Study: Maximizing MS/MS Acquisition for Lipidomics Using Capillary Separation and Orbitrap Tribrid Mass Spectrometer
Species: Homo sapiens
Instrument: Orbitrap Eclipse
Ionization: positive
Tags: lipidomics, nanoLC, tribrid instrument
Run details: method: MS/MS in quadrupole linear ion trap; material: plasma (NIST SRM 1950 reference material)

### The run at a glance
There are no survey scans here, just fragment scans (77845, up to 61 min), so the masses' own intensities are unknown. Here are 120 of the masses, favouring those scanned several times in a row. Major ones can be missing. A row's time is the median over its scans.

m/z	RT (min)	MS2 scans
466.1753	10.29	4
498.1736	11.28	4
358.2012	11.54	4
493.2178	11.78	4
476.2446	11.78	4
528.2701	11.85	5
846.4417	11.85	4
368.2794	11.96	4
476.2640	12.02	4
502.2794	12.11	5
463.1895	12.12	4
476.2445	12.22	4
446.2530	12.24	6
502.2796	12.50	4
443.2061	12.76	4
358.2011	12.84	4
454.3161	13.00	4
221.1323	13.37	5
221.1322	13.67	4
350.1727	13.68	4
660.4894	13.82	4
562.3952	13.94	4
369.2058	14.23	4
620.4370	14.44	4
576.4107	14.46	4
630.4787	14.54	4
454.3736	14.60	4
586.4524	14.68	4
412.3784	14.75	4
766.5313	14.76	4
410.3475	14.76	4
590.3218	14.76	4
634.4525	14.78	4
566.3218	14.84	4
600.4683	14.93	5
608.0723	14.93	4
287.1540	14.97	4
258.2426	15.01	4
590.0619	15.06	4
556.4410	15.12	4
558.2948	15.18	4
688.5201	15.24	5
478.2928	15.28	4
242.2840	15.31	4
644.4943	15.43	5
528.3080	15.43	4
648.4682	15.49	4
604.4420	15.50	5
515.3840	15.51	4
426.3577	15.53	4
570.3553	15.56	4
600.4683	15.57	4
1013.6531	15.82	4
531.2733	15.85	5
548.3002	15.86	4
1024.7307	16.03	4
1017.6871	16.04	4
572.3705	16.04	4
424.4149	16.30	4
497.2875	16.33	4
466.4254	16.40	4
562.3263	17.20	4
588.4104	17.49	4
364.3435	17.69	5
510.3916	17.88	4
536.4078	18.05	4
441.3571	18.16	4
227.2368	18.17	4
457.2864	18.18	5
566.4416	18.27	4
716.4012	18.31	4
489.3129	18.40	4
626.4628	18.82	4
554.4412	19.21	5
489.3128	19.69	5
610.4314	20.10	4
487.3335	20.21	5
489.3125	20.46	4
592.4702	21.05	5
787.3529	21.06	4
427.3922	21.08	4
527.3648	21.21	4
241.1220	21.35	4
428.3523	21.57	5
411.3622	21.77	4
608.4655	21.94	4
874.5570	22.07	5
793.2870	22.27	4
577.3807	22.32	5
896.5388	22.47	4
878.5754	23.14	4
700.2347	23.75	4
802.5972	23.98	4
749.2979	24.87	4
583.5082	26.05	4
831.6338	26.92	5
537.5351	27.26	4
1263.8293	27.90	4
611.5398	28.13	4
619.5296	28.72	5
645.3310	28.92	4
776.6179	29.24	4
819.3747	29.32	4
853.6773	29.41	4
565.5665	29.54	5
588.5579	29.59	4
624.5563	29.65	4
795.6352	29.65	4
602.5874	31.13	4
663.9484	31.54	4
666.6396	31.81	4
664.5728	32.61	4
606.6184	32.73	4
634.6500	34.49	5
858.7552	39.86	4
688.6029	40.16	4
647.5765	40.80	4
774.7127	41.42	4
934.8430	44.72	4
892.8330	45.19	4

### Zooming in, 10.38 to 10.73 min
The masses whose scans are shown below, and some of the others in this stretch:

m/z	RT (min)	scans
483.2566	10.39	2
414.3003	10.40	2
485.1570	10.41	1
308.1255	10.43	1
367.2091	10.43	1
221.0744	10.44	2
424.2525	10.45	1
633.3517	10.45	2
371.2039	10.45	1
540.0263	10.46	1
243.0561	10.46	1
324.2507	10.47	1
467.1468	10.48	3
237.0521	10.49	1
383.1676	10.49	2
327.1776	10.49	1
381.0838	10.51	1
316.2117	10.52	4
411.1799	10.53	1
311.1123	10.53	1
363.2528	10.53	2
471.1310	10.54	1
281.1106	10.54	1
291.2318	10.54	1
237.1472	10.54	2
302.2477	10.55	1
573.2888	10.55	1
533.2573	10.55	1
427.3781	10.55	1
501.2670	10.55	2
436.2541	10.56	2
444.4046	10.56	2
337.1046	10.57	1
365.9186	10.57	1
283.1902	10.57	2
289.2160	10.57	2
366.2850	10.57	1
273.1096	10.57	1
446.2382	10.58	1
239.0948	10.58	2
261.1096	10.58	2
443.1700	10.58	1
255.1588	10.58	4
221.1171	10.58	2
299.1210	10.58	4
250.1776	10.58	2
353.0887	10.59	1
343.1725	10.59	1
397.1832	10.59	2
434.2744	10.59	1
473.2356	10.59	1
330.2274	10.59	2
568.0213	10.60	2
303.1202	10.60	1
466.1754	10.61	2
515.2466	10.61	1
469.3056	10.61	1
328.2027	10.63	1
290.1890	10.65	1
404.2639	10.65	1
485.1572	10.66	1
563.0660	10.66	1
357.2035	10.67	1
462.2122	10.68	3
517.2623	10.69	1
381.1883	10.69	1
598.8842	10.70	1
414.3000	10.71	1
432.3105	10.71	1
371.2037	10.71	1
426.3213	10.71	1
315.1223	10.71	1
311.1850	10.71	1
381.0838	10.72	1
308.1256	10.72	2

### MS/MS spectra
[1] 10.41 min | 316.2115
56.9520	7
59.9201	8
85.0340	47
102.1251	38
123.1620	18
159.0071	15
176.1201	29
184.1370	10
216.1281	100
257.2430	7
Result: The ion is C16H30NO5+. A better scan would help confirm this. Some main peaks are unassigned, so the spectrum may be mixed.

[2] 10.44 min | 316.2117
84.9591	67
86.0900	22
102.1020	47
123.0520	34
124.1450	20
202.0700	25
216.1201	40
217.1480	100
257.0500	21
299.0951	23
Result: The ion is C16H30NO5+. A better scan would help confirm this. Some main peaks are unassigned, so the spectrum may be mixed.

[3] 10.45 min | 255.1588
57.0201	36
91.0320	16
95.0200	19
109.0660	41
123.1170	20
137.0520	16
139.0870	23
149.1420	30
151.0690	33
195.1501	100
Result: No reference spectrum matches. No confident formula. Mass differences fit C5H8O4 to 123.1170.

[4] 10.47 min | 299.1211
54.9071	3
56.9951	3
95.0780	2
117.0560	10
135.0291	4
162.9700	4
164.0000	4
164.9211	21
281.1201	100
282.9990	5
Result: The ion is C17H19N2OS+. A better scan would help confirm this. Some main peaks are unassigned, so the spectrum may be mixed.

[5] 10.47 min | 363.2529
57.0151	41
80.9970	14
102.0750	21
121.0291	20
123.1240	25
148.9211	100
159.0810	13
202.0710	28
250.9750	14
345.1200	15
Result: Ion formula probably C22H35O4+. Some main peaks are unassigned, so the spectrum may be mixed.

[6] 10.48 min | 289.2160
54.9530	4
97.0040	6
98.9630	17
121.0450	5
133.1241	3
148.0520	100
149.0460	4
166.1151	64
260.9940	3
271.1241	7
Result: Ion formula probably C19H29O2+. Confidence 0.85.
Peak formulas, by exact mass:
  148.0520 C9H8O2+•

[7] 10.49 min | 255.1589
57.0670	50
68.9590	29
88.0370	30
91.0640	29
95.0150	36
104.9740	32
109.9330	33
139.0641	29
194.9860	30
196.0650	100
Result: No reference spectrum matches. No confident formula.

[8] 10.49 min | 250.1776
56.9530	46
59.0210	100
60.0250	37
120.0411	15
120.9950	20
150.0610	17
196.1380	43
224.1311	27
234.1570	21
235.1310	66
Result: Ion formula probably C13H25NNaO2+. This ion alone may not settle the call. Some main peaks are unassigned, so the spectrum may be mixed.

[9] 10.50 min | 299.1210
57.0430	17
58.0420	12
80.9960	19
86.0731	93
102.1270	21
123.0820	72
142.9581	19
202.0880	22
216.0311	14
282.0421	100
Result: The ion is C17H19N2OS+. A better scan would help confirm this. Some main peaks are unassigned, so the spectrum may be mixed.

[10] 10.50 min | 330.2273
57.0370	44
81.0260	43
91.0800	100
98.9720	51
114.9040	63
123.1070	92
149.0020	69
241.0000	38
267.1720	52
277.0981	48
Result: Ion formula probably C17H32NO5+. Some main peaks are unassigned, so the spectrum may be mixed.

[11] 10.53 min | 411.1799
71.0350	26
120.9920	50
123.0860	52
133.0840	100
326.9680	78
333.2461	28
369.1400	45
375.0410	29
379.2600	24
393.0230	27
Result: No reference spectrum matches. No confident formula.

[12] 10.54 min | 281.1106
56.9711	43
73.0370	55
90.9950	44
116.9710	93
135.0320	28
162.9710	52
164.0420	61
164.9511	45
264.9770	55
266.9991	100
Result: Ion formula probably C17H17N2S+. This ion alone may not settle the call.

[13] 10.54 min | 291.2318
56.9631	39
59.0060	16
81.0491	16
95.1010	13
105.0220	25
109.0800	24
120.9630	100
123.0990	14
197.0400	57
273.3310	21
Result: Ion formula probably C19H31O2+. Some main peaks are unassigned, so the spectrum may be mixed.

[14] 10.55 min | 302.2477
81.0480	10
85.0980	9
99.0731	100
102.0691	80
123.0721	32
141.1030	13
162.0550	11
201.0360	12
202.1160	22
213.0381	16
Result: Ion formula probably C20H32NO+. Some main peaks are unassigned, so the spectrum may be mixed.

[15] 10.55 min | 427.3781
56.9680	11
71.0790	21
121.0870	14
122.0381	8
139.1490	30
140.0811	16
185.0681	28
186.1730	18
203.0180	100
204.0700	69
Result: The ion is C26H51O4+. A better scan would help confirm this. Some main peaks are unassigned, so the spectrum may be mixed.

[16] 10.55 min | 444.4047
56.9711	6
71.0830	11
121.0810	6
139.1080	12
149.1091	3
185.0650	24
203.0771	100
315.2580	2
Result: The ion is C26H54NO4+. A better scan would help confirm this. Some main peaks are unassigned, so the spectrum may be mixed.

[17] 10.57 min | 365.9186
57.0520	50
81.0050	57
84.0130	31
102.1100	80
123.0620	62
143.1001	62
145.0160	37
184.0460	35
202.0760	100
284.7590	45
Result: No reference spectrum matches. No confident formula.

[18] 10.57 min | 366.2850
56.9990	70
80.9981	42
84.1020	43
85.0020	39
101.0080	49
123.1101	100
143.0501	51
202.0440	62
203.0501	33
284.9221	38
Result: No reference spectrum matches. No confident formula.

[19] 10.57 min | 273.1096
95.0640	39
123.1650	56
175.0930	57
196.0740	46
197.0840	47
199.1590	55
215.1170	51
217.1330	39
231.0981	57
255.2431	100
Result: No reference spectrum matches. No confident formula. Mass differences fit C2H2O to 231.0981.

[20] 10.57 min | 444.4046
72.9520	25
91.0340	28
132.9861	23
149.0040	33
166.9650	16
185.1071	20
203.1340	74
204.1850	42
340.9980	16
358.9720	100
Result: Ion formula probably C26H54NO4+. A better scan would help confirm this. Some main peaks are unassigned, so the spectrum may be mixed.

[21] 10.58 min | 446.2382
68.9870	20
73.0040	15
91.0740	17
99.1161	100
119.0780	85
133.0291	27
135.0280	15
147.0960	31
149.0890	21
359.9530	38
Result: Ion formula probably C21H36NO9+. A better scan would help confirm this.

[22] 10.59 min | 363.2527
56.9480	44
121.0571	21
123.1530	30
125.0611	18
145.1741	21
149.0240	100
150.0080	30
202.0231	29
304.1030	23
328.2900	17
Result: Ion formula probably C22H35O4+. Some main peaks are unassigned, so the spectrum may be mixed.

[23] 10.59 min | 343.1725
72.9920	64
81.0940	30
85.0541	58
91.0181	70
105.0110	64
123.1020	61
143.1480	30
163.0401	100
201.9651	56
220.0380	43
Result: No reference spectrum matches. No confident formula.

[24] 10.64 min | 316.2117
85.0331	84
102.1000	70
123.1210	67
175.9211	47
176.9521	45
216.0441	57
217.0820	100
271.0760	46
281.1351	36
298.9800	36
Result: Ion formula probably C16H30NO5+. Some main peaks are unassigned, so the spectrum may be mixed.

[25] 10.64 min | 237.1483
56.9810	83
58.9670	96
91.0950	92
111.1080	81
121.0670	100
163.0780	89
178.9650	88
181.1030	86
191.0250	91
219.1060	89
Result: Ion formula probably C14H21O3+. Some main peaks are unassigned, so the spectrum may be mixed.

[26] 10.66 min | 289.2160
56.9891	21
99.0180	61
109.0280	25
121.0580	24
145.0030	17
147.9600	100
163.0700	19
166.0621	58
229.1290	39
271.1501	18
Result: Ion formula probably C19H29O2+. A better scan would help confirm this. Some main peaks are unassigned, so the spectrum may be mixed.

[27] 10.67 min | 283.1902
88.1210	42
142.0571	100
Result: Ion formula probably C16H27O4+. This ion alone may not settle the call. Some main peaks are unassigned, so the spectrum may be mixed.

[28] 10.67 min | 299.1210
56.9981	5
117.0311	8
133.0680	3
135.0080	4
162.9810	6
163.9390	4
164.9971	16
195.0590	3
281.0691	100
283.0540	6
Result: The ion is C17H19N2OS+. A better scan would help confirm this. Some main peaks are unassigned, so the spectrum may be mixed.

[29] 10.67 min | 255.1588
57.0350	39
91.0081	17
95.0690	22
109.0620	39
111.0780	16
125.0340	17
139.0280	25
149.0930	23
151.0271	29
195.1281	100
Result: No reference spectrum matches. No confident formula.

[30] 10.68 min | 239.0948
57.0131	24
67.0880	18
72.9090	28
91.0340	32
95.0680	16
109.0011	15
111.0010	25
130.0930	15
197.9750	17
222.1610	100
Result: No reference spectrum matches. No confident formula.

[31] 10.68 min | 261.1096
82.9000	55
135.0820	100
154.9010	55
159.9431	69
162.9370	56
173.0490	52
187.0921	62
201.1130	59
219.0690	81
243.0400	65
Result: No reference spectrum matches. No confident formula.

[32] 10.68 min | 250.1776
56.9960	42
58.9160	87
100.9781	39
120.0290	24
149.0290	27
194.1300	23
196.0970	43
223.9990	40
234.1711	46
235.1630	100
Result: The ion is C13H25NNaO2+. This ion alone may not settle the call. Some main peaks are unassigned, so the spectrum may be mixed.

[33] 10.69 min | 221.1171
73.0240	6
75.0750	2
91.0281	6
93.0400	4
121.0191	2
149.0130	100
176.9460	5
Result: Ion formula probably C13H17O3+. A better scan would help confirm this. Some main peaks are unassigned, so the spectrum may be mixed.

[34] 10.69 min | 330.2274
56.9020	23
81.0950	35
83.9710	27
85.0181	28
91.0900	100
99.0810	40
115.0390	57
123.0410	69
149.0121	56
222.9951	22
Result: Ion formula probably C17H32NO5+. Some main peaks are unassigned, so the spectrum may be mixed.

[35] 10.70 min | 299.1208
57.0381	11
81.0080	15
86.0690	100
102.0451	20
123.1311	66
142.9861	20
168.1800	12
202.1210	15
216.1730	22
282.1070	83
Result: Ion formula probably C17H19N2OS+. A better scan would help confirm this. Some main peaks are unassigned, so the spectrum may be mixed.

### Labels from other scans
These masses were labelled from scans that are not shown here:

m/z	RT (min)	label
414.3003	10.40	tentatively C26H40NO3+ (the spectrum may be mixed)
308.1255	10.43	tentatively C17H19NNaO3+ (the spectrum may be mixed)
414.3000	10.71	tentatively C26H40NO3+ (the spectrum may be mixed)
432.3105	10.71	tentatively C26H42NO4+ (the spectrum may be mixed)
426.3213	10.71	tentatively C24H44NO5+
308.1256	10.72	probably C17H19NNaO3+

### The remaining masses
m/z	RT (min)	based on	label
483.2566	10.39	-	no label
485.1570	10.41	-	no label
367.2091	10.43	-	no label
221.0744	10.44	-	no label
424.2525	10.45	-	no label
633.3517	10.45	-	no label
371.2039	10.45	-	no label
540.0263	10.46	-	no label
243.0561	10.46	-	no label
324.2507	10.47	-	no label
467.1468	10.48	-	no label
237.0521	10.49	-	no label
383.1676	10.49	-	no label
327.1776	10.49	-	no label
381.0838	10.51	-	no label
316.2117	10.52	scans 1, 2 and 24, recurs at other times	probably C16H30NO5+ (the spectrum may be mixed) (perhaps background, or a peak's tail)
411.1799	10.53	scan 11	no label
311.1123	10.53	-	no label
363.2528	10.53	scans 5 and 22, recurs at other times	tentatively C22H35O4+ (the spectrum may be mixed) (perhaps background, or a peak's tail)
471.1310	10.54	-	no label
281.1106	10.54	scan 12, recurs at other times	tentatively C17H17N2S+ (perhaps background, or a peak's tail)
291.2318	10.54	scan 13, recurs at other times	tentatively C19H31O2+ (the spectrum may be mixed) (perhaps background, or a peak's tail)
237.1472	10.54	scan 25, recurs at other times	tentatively C14H21O3+ (the spectrum may be mixed) (perhaps background, or a peak's tail)
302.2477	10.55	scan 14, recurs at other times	tentatively C20H32NO+ (the spectrum may be mixed) (perhaps background, or a peak's tail)
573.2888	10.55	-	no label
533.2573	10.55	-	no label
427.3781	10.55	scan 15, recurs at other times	probably C26H51O4+ (the spectrum may be mixed) (perhaps background, or a peak's tail)
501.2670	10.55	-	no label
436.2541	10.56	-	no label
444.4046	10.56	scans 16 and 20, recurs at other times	probably C26H54NO4+ (the spectrum may be mixed) (perhaps background, or a peak's tail)
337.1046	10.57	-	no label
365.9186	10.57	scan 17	no label
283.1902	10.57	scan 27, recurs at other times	tentatively C16H27O4+ (the spectrum may be mixed) (perhaps background, or a peak's tail)
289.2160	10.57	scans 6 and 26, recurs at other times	tentatively C19H29O2+ (perhaps background, or a peak's tail)
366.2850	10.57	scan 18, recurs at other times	no label (perhaps background, or a peak's tail)
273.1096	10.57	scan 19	no label
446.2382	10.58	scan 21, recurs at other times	tentatively C21H36NO9+ (perhaps background, or a peak's tail)
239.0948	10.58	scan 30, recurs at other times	no label (perhaps background, or a peak's tail)
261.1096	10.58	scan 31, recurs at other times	no label (perhaps background, or a peak's tail)
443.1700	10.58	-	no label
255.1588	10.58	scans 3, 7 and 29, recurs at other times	no label (perhaps background, or a peak's tail)
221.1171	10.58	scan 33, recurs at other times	tentatively C13H17O3+ (the spectrum may be mixed) (perhaps background, or a peak's tail)
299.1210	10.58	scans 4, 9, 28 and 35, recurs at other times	probably C17H19N2OS+ (the spectrum may be mixed) (perhaps background, or a peak's tail)
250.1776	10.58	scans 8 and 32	tentatively C13H25NNaO2+ (the spectrum may be mixed)
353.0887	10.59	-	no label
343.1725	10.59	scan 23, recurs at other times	no label (perhaps background, or a peak's tail)
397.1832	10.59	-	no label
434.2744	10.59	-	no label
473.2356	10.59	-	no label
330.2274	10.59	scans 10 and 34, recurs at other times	tentatively C17H32NO5+ (the spectrum may be mixed) (perhaps background, or a peak's tail)
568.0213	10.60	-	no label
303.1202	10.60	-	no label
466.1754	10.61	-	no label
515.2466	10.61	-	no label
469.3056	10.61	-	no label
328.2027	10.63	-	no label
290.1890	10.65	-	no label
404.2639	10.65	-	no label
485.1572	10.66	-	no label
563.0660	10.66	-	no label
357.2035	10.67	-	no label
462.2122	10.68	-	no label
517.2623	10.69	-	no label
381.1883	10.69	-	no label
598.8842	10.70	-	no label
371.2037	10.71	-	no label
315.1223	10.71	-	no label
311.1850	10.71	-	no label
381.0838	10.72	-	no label